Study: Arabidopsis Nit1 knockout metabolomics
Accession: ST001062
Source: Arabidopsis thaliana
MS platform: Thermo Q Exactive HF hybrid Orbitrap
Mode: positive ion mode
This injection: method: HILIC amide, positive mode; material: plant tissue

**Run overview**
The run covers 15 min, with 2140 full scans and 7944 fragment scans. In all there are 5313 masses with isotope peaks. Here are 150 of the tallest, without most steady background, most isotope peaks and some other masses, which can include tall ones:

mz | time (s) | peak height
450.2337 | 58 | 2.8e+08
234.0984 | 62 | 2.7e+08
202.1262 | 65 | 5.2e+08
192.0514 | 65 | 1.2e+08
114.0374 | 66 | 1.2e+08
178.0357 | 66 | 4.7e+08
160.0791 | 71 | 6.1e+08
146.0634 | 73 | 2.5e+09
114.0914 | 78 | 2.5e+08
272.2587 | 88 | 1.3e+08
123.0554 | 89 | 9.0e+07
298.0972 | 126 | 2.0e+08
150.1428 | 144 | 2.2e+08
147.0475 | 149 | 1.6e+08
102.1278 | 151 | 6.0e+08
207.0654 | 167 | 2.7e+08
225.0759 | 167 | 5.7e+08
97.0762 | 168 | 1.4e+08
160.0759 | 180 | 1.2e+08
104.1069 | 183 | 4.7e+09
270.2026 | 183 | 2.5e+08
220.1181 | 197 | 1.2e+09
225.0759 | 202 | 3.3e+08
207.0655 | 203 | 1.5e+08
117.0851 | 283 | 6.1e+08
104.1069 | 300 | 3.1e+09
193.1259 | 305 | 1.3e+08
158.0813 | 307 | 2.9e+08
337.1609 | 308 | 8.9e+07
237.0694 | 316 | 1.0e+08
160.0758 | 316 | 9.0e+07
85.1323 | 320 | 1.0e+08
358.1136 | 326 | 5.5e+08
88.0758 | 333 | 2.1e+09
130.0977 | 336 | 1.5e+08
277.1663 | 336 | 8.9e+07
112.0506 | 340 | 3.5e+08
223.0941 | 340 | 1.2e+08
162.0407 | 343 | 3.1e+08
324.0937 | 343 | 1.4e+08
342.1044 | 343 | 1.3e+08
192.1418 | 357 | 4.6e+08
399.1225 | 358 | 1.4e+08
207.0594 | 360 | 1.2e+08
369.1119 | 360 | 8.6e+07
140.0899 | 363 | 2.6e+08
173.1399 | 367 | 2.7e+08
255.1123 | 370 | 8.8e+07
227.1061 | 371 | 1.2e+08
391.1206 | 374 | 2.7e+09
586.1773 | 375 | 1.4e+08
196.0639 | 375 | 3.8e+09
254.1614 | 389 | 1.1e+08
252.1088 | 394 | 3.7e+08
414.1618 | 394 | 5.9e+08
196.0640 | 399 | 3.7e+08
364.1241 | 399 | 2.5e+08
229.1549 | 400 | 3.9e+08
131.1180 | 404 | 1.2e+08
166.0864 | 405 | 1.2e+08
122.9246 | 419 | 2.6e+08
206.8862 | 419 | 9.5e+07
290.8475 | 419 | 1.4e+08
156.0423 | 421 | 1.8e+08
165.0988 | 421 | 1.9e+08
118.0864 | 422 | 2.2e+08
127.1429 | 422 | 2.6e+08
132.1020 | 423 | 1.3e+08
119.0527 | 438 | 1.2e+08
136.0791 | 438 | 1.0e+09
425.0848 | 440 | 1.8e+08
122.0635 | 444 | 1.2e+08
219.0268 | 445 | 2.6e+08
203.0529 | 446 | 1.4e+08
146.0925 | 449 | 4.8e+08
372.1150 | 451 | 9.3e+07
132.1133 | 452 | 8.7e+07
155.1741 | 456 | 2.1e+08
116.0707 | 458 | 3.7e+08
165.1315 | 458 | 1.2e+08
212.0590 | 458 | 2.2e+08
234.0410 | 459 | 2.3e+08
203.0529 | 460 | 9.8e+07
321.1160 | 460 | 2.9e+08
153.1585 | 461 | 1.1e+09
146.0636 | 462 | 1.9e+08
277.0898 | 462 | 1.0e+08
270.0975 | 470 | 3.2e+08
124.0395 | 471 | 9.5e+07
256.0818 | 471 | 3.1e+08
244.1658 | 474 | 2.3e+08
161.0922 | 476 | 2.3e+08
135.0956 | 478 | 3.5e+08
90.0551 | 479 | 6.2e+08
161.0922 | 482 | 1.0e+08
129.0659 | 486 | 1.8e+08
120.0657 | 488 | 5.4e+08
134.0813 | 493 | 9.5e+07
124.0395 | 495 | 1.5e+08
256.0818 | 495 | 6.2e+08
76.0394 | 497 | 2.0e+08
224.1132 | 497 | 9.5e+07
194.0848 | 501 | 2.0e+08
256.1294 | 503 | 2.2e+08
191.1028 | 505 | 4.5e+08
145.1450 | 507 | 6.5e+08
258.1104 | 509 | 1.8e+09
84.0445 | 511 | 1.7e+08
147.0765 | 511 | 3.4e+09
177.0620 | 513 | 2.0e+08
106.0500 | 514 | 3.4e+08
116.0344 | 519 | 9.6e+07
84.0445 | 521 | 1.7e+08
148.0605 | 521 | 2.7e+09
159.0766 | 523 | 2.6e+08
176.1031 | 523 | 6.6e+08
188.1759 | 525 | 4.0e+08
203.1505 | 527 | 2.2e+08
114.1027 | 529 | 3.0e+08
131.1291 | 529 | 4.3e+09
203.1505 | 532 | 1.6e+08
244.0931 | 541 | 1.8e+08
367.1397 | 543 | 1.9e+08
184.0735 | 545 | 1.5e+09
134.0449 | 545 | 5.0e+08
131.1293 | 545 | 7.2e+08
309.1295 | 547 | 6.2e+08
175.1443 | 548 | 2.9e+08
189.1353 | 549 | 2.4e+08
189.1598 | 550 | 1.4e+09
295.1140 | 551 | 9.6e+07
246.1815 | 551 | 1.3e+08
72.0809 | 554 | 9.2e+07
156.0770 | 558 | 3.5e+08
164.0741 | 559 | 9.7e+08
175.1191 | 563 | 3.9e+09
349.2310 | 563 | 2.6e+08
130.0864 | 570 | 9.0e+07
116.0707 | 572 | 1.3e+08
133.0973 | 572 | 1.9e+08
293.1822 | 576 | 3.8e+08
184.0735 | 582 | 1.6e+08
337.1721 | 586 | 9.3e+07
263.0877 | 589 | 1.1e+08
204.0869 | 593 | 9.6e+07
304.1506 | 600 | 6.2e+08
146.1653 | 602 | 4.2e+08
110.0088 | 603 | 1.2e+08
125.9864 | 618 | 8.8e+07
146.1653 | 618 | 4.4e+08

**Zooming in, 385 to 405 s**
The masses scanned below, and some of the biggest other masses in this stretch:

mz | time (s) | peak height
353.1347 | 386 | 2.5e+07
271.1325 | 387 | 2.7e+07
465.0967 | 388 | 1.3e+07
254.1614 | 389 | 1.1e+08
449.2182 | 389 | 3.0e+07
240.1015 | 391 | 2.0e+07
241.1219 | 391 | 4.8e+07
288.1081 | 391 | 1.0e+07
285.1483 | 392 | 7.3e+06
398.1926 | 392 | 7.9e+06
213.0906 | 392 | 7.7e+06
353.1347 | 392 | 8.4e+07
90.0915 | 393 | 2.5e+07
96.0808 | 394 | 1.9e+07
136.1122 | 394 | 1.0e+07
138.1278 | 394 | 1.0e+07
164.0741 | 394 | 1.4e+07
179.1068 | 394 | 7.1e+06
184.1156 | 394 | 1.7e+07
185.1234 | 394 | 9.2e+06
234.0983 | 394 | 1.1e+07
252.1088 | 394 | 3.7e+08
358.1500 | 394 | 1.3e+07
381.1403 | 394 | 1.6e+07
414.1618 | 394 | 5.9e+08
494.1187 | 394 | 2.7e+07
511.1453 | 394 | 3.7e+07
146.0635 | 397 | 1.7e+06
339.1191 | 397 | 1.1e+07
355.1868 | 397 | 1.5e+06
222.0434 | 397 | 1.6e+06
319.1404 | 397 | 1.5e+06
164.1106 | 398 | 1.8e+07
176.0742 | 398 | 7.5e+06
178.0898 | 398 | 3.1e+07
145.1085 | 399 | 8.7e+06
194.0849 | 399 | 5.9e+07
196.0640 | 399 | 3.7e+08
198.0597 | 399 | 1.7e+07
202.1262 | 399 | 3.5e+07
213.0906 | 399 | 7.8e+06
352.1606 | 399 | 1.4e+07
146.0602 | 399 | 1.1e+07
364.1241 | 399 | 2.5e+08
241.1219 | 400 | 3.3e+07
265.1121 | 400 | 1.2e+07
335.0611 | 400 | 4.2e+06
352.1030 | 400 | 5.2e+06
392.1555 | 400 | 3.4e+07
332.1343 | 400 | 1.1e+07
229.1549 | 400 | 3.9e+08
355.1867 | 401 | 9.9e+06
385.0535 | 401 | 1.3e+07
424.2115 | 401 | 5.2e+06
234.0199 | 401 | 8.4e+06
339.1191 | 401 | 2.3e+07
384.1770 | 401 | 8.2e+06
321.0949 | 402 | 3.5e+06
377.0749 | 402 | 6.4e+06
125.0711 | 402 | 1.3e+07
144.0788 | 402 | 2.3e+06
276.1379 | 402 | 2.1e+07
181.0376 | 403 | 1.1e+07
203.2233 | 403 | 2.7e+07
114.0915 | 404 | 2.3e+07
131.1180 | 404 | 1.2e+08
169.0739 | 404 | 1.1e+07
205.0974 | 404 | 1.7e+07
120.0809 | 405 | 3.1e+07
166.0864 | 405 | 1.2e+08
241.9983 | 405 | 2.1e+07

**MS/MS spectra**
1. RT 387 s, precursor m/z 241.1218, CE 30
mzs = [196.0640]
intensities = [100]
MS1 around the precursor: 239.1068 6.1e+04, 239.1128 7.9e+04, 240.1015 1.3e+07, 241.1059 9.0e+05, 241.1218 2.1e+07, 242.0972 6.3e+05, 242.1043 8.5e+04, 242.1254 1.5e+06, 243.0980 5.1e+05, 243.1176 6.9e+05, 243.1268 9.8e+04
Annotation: The ion is C8H21N2O4S+. This scan alone may not settle the call.
Peaks: 196.0640 C6H14NO4S+ (loss of C2H7N)

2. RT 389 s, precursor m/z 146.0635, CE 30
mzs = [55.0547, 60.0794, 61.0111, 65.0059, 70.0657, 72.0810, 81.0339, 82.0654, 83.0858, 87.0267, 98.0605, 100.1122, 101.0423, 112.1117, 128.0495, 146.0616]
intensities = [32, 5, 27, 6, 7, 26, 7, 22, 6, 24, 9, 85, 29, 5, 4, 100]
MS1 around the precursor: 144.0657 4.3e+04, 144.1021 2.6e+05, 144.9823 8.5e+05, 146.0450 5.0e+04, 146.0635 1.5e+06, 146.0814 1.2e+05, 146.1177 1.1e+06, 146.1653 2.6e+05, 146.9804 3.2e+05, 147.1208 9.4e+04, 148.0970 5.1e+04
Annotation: Precursor loses CH3NO to 101.0423. By mass alone: 98.0605 C5H8NO+, 83.0858 C6H11+, 82.0654 C5H8N+, 72.0810 C4H10N+, 70.0657 C4H8N+, 55.0547 C4H7+. The spectrum may be mixed.

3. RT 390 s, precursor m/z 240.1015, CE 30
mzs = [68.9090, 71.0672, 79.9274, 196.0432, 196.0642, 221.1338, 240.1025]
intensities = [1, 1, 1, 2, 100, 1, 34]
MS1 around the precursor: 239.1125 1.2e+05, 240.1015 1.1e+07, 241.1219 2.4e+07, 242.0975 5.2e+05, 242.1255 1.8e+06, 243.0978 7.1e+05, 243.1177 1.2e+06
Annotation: Formula candidates: C7H18N3O4S+, score 0.75. If right, neutral C7H17N3O4S, [M+H]+.

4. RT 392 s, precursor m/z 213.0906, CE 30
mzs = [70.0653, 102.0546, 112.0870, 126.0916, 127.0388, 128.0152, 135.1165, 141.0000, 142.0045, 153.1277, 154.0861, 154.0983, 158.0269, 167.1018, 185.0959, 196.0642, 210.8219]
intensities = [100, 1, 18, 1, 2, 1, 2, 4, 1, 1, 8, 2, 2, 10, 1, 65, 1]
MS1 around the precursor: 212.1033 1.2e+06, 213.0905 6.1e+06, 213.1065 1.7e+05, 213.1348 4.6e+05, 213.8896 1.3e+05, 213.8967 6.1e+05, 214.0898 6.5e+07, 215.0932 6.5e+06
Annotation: Ion formula probably C6H17N2O4S+. This scan alone may not settle the call.
Candidates, with the chance of each: MES, O=S(=O)(O)CCN1CCOCC1 as [M+NH4]+, p=26%; NCCC(O)CNCCS(=O)(=O)O as [M+H]+ (in silico), p=3%; NCCCNCC(O)CS(=O)(=O)O as [M+H]+ (in silico), p=3%; something else, p=68%
Peaks: 70.0653 C4H8N+; 196.0642 C6H14NO4S+ (loss of NH3)

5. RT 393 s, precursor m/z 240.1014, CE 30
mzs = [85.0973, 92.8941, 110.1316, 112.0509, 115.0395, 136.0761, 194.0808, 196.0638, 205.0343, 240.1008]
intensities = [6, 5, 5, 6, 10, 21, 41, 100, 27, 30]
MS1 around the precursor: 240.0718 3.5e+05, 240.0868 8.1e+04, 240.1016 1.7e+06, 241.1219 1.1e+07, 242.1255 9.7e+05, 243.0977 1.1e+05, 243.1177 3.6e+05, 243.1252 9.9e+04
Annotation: By mass alone: 136.0761 C8H10NO+.

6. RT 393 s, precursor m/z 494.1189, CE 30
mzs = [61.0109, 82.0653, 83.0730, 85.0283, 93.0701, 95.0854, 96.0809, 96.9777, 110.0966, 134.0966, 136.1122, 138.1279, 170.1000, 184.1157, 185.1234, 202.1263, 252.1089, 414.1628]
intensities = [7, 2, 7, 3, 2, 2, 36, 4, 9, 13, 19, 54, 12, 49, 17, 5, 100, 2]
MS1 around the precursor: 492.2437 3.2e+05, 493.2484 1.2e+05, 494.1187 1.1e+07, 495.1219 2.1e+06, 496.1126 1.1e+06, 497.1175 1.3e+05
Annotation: Likely (Methylsulfinyl)octyl glucosinolate, C[S+]([O-])CCCCCCCCC(=NOS(=O)(=O)O)SC1OC(CO)C(O)C(O)C1O (C16H31NO10S3, [M+H]+). Likely class: Organooxygen compounds.
Candidates for C16H31NO10S3 [M+H]+, with the chance of each: (Methylsulfinyl)octyl glucosinolate, C[S+]([O-])CCCCCCCCC(=NOS(=O)(=O)O)SC1OC(CO)C(O)C(O)C1O, p=80%; something else, p=20%
Peaks: 61.0109 C2H5S+; 96.0809 C6H10N+; 110.0966 C7H12N+; 134.0966 C9H12N+; 136.1122 C9H14N+; 138.1279 C9H16N+; 170.1000 C9H16NS+; 184.1157 C10H18NS+; 202.1263 C10H20NOS+

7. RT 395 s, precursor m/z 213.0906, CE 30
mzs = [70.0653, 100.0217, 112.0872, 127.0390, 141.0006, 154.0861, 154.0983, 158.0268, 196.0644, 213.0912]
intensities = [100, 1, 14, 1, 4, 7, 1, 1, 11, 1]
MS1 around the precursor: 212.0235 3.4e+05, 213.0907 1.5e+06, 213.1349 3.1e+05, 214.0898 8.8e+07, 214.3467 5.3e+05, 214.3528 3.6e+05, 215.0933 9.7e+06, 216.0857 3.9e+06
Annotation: Ion formula probably C6H17N2O4S+. This scan alone may not settle the call.
Candidates, with the chance of each: MES, O=S(=O)(O)CCN1CCOCC1 as [M+NH4]+, p=26%; NCCC(O)CNCCS(=O)(=O)O as [M+H]+ (in silico), p=3%; NCCCNCC(O)CS(=O)(=O)O as [M+H]+ (in silico), p=3%; something else, p=68%
Peaks: 70.0653 C4H8N+; 196.0644 C6H14NO4S+ (loss of NH3); 213.0912 precursor

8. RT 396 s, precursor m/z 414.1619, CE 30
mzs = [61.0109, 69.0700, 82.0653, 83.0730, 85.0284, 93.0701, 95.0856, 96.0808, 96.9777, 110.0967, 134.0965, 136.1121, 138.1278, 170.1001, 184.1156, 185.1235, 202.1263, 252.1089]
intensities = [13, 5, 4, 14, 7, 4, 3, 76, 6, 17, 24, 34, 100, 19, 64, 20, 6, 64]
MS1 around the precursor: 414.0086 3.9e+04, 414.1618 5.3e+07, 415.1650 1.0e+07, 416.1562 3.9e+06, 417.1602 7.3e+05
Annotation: Ion C16H32NO7S2+, likely [M+H]+ of C16H31NO7S2; structure open. Likely class: Organooxygen compounds.
Candidates for C16H31NO7S2 [M+H]+, with the chance of each: CS(=O)CCCCCCCCC(=NO)SC1OC(CO)C(O)C(O)C1O, p=15%; something else, p=85%
Peaks: 61.0109 C2H5S+; 69.0700 C5H9+; 85.0284 C4H5O2+; 96.0808 C6H10N+; 96.9777 CH5OS2+; 110.0967 C7H12N+; 134.0965 C9H12N+; 136.1121 C9H14N+; 138.1278 C9H16N+; 170.1001 C9H16NS+; 184.1156 C10H18NS+; 202.1263 C10H20NOS+; 252.1089 C10H22NO2S2+

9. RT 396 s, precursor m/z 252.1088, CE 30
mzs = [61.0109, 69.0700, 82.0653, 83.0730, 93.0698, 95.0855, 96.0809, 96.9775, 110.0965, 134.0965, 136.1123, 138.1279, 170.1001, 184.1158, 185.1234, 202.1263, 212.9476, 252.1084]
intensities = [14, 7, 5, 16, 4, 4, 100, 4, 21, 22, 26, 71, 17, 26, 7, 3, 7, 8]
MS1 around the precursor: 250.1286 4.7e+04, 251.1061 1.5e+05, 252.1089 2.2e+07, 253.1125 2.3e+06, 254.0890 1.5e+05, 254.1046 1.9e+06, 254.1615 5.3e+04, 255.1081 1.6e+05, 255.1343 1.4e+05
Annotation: Appears at about the same time as scan 8, which has this ion among its fragments, so it may be a piece broken off in the ion source. Without that clue: Ion formula probably C10H22NO2S2+. Another ion of the same compound would help confirm this.
Peaks: 61.0109 C2H5S+; 69.0700 C5H9+; 82.0653 C5H8N+; 93.0698 C7H9+; 95.0855 C7H11+; 96.0809 C6H10N+; 110.0965 C7H12N+; 134.0965 C9H12N+; 136.1123 C9H14N+; 138.1279 C9H16N+; 170.1001 C9H16NS+; 184.1158 C10H18NS+; 252.1084 precursor

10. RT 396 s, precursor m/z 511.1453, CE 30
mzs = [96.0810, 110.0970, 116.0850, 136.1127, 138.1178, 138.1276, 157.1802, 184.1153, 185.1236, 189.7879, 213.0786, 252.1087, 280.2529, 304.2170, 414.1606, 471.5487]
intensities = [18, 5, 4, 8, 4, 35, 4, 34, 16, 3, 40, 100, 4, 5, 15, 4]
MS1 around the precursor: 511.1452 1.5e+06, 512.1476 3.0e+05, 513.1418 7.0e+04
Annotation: Comes out with scan 6, and together they fit one molecule, C16H31NO10S3, as [M+H]+ there and [M+NH4]+ here. Tentatively (Methylsulfinyl)octyl glucosinolate, C[S+]([O-])CCCCCCCCC(=NOS(=O)(=O)O)SC1OC(CO)C(O)C(O)C1O (C16H31NO10S3, [M+NH4]+). Likely class: Organooxygen compounds.
Candidates for C16H31NO10S3 [M+NH4]+, with the chance of each: (Methylsulfinyl)octyl glucosinolate, C[S+]([O-])CCCCCCCCC(=NOS(=O)(=O)O)SC1OC(CO)C(O)C(O)C1O, p=63%; something else, p=37%
Peaks: 96.0810 C6H10N+; 110.0970 C7H12N+; 136.1127 C9H14N+; 138.1276 C9H16N+; 184.1153 C10H18NS+

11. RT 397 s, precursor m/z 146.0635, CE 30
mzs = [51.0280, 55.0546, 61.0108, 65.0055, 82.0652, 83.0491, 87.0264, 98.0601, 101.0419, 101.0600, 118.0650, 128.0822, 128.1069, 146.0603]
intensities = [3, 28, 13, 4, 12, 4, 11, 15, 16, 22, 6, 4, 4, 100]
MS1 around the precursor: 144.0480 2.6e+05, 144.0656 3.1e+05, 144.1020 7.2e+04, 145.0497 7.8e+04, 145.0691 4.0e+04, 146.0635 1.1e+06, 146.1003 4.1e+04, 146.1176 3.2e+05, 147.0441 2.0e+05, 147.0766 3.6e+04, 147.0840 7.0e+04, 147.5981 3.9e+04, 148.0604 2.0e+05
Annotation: Precursor loses CH3NO to 101.0419, CH4S to 98.0601. By mass alone: 98.0601 C5H8NO+, 83.0491 C5H7O+, 82.0652 C5H8N+, 55.0546 C4H7+.

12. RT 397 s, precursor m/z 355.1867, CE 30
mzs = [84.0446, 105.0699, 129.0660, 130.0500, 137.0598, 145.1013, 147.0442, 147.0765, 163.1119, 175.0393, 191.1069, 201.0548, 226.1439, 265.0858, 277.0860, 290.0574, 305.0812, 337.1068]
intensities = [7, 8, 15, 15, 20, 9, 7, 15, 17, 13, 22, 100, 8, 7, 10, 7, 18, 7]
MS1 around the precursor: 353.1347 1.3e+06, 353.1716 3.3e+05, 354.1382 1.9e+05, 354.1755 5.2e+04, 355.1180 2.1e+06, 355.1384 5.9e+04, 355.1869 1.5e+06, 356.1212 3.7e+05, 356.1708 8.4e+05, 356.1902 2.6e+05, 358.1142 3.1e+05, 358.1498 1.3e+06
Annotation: The ion is C17H27N2O6+. This scan alone may not settle the call. The spectrum may be mixed.

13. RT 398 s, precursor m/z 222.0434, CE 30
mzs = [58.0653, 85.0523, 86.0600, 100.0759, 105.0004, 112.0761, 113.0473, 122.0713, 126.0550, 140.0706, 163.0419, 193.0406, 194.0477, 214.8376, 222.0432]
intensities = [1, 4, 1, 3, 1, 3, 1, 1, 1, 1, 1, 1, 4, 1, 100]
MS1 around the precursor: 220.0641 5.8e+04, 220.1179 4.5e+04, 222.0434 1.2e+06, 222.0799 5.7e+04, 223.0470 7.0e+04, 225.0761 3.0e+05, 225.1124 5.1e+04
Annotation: Precursor loses CO to 194.0477. By mass alone: 140.0706 C7H10NO2+, 126.0550 C6H8NO2+, 122.0713 C6H8N3+, 112.0761 C6H10NO+, 100.0759 C5H10NO+, 86.0600 C4H8NO+, 58.0653 C3H8N+.

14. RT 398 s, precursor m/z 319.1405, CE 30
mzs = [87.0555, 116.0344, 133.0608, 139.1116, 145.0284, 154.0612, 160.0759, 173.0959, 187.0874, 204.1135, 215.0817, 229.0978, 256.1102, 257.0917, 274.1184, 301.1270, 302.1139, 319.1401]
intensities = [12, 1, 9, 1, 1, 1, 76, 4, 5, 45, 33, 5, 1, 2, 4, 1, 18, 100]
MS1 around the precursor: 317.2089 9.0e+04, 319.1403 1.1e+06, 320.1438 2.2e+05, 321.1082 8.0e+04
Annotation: Ion formula probably C15H19N4O4+.
Peaks: 87.0555 C3H7N2O+; 133.0608 C4H9N2O3+; 160.0759 C10H10NO+; 173.0959 C12H13O+; 187.0874 C11H11N2O+; 204.1135 C11H14N3O+; 215.0817 C12H11N2O2+; 229.0978 C13H13N2O2+ (loss of C2H6N2O2); 274.1184 C14H16N3O3+ (loss of CH3NO); 302.1139 C15H16N3O4+ (loss of NH3); 319.1401 precursor

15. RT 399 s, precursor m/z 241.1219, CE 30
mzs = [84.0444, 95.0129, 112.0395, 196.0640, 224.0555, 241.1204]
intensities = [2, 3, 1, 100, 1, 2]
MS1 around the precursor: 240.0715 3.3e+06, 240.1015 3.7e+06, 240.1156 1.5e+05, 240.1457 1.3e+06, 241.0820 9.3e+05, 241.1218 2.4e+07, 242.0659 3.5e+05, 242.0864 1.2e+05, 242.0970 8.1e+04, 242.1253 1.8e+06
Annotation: The ion is C8H21N2O4S+. This scan alone may not settle the call.
Peaks: 196.0640 C6H14NO4S+ (loss of C2H7N); 241.1204 precursor

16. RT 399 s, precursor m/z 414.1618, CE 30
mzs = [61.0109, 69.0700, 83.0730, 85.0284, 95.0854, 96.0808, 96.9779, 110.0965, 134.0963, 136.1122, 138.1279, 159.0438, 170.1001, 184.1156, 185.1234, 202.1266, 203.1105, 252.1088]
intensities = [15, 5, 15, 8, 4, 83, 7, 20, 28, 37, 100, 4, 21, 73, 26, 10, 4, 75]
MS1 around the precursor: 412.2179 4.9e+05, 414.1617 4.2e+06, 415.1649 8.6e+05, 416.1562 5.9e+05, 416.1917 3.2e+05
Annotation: Ion C16H32NO7S2+, likely [M+H]+ of C16H31NO7S2; structure open. Likely class: Organooxygen compounds.
Candidates for C16H31NO7S2 [M+H]+, with the chance of each: CS(=O)CCCCCCCCC(=NO)SC1OC(CO)C(O)C(O)C1O, p=15%; something else, p=85%
Peaks: 61.0109 C2H5S+; 69.0700 C5H9+; 85.0284 C4H5O2+; 95.0854 C7H11+; 96.0808 C6H10N+; 96.9779 CH5OS2+; 110.0965 C7H12N+; 134.0963 C9H12N+; 136.1122 C9H14N+; 138.1279 C9H16N+; 159.0438 C10H7O2+; 170.1001 C9H16NS+; 184.1156 C10H18NS+; 202.1266 C10H20NOS+; 203.1105 C10H19O2S+; 252.1088 C10H22NO2S2+

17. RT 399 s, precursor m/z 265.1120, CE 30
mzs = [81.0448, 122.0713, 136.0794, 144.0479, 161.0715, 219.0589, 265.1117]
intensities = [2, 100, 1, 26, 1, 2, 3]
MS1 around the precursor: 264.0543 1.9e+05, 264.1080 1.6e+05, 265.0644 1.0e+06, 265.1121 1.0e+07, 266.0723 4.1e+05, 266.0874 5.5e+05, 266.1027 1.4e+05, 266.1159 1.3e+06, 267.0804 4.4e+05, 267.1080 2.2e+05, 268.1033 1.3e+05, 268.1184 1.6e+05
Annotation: The ion is C12H17N4OS+. Likely class: Diazines.
Peaks: 122.0713 C6H8N3+; 144.0479 C6H10NOS+; 265.1117 precursor

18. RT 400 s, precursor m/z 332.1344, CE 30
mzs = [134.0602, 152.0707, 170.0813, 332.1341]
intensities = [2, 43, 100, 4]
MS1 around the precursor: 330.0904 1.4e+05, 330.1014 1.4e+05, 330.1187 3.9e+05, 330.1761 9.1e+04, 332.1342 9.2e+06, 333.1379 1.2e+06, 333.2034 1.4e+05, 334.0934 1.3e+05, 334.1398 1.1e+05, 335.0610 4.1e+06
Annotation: Ion C14H22NO8+, likely [M+H]+ of C14H21NO8; structure open. Likely class: Pyridines and derivatives.
Candidates for C14H21NO8 [M+H]+, with the chance of each: Pyridoxine + O-Hex, Cc1ncc(COC2OC(CO)C(O)C(O)C2O)c(CO)c1O, p=16%; Cc1ncc(CO)c(CO)c1OC1OC(CO)C(O)C(O)C1O (in silico), p=5%; something else, p=79%
Peaks: 152.0707 C8H10NO2+; 170.0813 C8H12NO3+; 332.1341 precursor

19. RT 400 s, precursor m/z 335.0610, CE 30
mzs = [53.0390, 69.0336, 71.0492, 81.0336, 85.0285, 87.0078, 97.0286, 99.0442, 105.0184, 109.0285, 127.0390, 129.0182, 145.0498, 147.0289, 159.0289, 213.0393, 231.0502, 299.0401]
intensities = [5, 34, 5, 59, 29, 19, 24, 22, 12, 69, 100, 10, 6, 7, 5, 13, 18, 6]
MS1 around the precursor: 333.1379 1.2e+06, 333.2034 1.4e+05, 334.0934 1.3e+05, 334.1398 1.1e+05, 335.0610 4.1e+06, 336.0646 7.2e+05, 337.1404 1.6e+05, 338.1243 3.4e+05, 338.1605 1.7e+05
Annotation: Ion formula probably C12H15O11+.
Peaks: 53.0390 C4H5+; 69.0336 C4H5O+; 71.0492 C4H7O+; 81.0336 C5H5O+; 85.0285 C4H5O2+; 87.0078 C3H3O3+; 97.0286 C5H5O2+; 99.0442 C5H7O2+; 105.0184 C3H5O4+; 109.0285 C6H5O2+; 127.0390 C6H7O3+; 129.0182 C5H5O4+; 145.0498 C6H9O4+; 147.0289 C5H7O5+; 159.0289 C6H7O5+; 213.0393 C9H9O6+; 231.0502 C9H11O7+; 299.0401 C12H11O9+ (loss of 2 H2O)

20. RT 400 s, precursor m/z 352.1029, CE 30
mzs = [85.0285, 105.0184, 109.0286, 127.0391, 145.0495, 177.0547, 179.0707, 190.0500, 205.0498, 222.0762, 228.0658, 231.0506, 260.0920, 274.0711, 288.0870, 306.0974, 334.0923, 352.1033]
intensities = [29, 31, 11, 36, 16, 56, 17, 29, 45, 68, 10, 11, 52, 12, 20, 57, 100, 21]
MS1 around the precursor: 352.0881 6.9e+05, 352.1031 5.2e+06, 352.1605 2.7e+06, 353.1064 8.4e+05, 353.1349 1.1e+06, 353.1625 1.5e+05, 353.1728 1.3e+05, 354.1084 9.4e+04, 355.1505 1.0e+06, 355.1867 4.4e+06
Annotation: The ion is C16H18NO8+.
Peaks: 85.0285 C4H5O2+; 105.0184 C3H5O4+; 109.0286 C6H5O2+; 127.0391 C6H7O3+; 145.0495 C6H9O4+; 177.0547 C10H9O3+; 179.0707 C10H11O3+; 190.0500 C10H8NO3+; 205.0498 C11H9O4+; 222.0762 C11H12NO4+; 228.0658 C13H10NO3+; 231.0506 C9H11O7+; 260.0920 C14H14NO4+ (loss of C2H4O4); 274.0711 C14H12NO5+ (loss of C2H6O3); 288.0870 C15H14NO5+ (loss of CH2O2 + H2O); 306.0974 C15H16NO6+ (loss of CH2O2); 334.0923 C16H16NO7+ (loss of H2O); 352.1033 precursor

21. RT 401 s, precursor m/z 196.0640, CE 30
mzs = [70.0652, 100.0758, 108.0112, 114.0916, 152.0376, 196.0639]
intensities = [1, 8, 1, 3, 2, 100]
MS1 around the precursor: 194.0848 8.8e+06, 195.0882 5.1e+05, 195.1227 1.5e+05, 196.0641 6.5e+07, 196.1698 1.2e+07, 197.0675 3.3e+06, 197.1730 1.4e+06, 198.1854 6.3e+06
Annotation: Neutral formula C6H13NO4S ([M+H]+); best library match MES, SMILES O=S(=O)(O)CCN1CCOCC1. Belongs to Oxazinanes.
Peaks: 70.0652 C4H8N+; 100.0758 C5H10NO+ methylene-morpholinium; 108.0112 C2H6NO2S+ (loss of C4H8O2); 114.0916 C6H12NO+ (loss of H2O3S); 152.0376 C4H10NO3S+ (loss of C2H4O); 196.0639 precursor

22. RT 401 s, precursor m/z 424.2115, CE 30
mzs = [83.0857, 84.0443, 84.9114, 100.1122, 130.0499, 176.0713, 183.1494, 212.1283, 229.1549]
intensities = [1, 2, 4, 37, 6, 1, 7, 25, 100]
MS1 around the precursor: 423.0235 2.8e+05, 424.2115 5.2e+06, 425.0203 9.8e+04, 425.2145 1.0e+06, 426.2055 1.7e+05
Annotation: Formula candidates: C17H34N3O7S+, score 0.25. By mass alone: 130.0499 C5H8NO3+, 100.1122 C6H14N+.

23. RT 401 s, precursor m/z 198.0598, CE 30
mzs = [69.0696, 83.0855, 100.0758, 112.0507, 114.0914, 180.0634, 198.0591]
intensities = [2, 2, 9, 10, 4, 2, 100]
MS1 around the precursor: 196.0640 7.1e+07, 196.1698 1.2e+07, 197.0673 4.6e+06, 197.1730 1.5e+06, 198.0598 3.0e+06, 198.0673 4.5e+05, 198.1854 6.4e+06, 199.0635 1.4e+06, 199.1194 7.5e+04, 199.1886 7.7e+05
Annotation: By mass alone: 100.0758 C5H10NO+, 83.0855 C6H11+, 69.0696 C5H9+. The spectrum may be mixed.

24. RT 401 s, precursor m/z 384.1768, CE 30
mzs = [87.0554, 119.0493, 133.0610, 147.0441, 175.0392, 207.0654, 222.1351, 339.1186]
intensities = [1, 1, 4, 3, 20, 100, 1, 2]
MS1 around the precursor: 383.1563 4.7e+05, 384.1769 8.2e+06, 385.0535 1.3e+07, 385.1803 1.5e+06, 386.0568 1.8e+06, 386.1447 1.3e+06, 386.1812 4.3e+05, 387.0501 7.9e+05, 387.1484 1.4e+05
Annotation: Ion formula probably C17H26N3O7+.
Peaks: 175.0392 C10H7O3+; 207.0654 C11H11O4+

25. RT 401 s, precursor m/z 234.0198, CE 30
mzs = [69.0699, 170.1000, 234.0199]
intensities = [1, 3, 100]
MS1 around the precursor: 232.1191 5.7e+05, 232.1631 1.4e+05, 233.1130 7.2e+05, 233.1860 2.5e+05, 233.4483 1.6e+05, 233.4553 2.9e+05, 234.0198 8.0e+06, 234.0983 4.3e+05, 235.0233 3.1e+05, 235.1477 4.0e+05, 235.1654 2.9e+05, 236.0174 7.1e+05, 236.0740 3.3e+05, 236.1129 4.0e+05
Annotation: The ion is C6H13KNO4S+. Another ion of the same compound would help confirm this.

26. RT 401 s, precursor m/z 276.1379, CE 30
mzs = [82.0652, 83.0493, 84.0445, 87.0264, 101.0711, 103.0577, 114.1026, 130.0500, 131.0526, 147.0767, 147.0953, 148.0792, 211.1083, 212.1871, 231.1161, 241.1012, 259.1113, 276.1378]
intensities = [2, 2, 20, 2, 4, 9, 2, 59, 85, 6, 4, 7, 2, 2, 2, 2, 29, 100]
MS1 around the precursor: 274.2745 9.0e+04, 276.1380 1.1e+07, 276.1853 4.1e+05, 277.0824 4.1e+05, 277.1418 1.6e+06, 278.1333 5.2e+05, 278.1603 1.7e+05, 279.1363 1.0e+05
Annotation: Ion formula probably C11H22N3O3S+.
Peaks: 84.0445 C4H6NO+; 101.0711 C4H9N2O+; 103.0577 C5H11S+; 130.0500 C5H8NO3+; 131.0526 C6H11OS+; 147.0767 C5H11N2O3+; 147.0953 C6H15N2S+; 148.0792 C6H14NOS+; 259.1113 C11H19N2O3S+ (loss of NH3); 276.1378 precursor

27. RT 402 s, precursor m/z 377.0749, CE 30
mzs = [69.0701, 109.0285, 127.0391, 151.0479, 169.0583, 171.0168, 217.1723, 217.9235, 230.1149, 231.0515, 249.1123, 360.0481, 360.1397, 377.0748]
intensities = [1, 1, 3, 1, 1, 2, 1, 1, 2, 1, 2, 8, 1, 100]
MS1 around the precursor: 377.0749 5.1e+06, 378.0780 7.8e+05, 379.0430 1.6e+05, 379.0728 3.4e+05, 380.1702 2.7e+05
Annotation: Ion C15H18KN2O7+, likely [M+K]+ of C15H18N2O7; structure open. Another ion of the same compound would help confirm this.
Peaks: 69.0701 C5H9+; 109.0285 C6H5O2+; 127.0391 C6H7O3+; 171.0168 C4H8KN2O3+; 249.1123 C14H17O4+; 360.0481 C15H15KNO7+ (loss of NH3); 377.0748 precursor

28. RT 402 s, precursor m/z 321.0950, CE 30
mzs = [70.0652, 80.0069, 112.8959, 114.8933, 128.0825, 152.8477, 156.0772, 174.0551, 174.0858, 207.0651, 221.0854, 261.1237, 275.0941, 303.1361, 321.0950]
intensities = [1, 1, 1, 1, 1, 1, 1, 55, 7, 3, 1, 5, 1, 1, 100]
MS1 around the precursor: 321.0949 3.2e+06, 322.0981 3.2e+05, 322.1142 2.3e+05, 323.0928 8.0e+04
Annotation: Unassigned.

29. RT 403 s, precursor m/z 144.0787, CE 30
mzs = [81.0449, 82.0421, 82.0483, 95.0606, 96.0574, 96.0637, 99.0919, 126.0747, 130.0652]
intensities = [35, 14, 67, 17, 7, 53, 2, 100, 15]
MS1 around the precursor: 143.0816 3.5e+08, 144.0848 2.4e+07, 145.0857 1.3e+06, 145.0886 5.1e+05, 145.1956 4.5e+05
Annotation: By mass alone: 95.0606 C5H7N2+, 81.0449 C4H5N2+. The spectrum may be mixed.

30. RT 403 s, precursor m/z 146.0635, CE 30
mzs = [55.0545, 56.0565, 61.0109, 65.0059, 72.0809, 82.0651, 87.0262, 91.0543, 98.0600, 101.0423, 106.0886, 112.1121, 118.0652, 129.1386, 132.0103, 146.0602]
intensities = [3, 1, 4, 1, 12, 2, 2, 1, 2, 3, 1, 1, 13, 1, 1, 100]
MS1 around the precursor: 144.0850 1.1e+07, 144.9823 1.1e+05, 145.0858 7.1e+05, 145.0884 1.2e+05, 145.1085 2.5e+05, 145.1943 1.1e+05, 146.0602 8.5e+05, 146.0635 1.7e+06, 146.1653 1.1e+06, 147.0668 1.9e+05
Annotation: By mass alone: 98.0600 C5H8NO+, 82.0651 C5H8N+, 72.0809 C4H10N+, 55.0545 C4H7+. The spectrum may be mixed.

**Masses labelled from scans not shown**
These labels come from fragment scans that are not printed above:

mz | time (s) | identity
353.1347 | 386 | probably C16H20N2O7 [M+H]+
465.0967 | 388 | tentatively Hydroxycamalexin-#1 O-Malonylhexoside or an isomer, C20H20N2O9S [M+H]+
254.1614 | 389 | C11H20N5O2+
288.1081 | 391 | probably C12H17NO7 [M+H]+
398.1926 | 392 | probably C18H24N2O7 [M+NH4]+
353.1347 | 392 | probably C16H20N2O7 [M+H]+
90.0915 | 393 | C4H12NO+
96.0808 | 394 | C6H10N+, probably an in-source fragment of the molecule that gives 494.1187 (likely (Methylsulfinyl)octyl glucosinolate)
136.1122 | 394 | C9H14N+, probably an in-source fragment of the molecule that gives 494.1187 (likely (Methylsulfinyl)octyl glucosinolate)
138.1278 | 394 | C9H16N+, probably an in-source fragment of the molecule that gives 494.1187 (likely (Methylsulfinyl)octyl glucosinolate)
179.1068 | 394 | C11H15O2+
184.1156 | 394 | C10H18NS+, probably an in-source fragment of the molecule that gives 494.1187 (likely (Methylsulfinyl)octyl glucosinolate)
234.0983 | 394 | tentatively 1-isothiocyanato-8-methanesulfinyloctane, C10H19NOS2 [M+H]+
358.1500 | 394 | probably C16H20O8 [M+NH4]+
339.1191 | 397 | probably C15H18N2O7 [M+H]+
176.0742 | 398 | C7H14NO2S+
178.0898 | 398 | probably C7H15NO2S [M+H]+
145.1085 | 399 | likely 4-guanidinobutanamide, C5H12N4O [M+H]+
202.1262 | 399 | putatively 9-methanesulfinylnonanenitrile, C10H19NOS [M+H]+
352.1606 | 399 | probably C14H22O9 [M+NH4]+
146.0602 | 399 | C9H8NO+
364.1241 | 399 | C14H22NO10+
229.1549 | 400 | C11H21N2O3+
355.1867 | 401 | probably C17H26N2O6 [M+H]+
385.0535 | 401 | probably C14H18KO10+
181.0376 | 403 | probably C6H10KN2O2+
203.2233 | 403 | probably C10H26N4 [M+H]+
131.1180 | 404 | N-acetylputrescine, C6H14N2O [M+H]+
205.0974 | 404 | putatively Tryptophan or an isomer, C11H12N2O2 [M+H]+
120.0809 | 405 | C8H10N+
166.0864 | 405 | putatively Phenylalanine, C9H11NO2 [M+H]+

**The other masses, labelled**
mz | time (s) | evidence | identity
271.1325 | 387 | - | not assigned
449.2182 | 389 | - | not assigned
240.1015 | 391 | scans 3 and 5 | not assigned
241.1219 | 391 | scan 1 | probably C8H21N2O4S+
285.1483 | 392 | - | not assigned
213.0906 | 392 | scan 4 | tentatively C6H17N2O4S+
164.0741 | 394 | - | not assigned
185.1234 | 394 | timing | probably an in-source fragment of the molecule that gives 494.1187 (likely (Methylsulfinyl)octyl glucosinolate)
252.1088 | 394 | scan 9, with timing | C10H22NO2S2+, probably an in-source fragment of the molecule that gives 414.1618 (C16H31NO7S2)
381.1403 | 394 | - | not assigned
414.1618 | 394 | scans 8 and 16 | probably C16H31NO7S2 [M+H]+
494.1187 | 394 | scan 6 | likely (Methylsulfinyl)octyl glucosinolate, C16H31NO10S3 [M+H]+
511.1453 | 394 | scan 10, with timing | probably [M+NH4]+ of the molecule that gives 494.1187 (likely (Methylsulfinyl)octyl glucosinolate)
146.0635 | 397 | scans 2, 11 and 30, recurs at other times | not assigned (perhaps background, or a peak's tail)
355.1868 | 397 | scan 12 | probably C17H27N2O6+ (the spectrum may be mixed)
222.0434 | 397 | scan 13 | not assigned
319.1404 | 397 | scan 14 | tentatively C15H19N4O4+
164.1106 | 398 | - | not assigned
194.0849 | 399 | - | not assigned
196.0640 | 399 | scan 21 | putatively MES, C6H13NO4S [M+H]+, usually a lab contaminant
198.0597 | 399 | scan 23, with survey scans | probably an isotope peak of 196.0640
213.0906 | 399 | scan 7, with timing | probably [M+NH4]+ of the molecule that gives 196.0640 (putatively MES), usually a lab contaminant
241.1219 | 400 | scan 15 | probably C8H21N2O4S+
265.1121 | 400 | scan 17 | C12H17N4OS+
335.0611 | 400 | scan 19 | tentatively C12H15O11+
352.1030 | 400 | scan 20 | C16H18NO8+
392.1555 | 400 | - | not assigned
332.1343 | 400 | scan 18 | probably C14H21NO8 [M+H]+
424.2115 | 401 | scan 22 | not assigned
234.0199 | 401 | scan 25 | probably C6H13KNO4S+
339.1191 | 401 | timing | probably [M+H]+ of the molecule that gives 377.0749 (C15H18N2O7)
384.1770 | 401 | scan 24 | tentatively C17H26N3O7+
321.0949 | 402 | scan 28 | not assigned
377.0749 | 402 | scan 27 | probably C15H18N2O7 [M+K]+
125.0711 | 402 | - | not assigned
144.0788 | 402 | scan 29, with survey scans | probably an isotope peak of 143.0816
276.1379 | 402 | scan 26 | tentatively C11H22N3O3S+
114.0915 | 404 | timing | probably [M+H-NH3]+ of the molecule that gives 131.1180 (N-acetylputrescine)
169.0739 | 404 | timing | probably [M+K]+ of the molecule that gives 131.1180 (N-acetylputrescine)
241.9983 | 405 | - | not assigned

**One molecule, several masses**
- At 394 s, 7 masses probably come from one molecule, likely (Methylsulfinyl)octyl glucosinolate (C16H31NO10S3): 494.1187 [M+H]+, 511.1453 [M+NH4]+, 96.0808 fragment, 136.1122 fragment, 138.1278 fragment, 184.1156 fragment and 185.1234 fragment.
- At 394 s, 2 masses probably come from one molecule, C16H31NO7S2: 414.1618 [M+H]+ and 252.1088 fragment.
- At 399 s, 2 masses probably come from one molecule, putatively MES (C6H13NO4S), usually a lab contaminant: 196.0640 [M+H]+ and 213.0906 [M+NH4]+.
- At 402 s, 2 masses probably come from one molecule, C15H18N2O7: 377.0749 [M+K]+ and 339.1191 [M+H]+.
- At 404 s, 3 masses probably come from one molecule, N-acetylputrescine (C6H14N2O): 131.1180 [M+H]+, 169.0739 [M+K]+ and 114.0915 [M+H-NH3]+.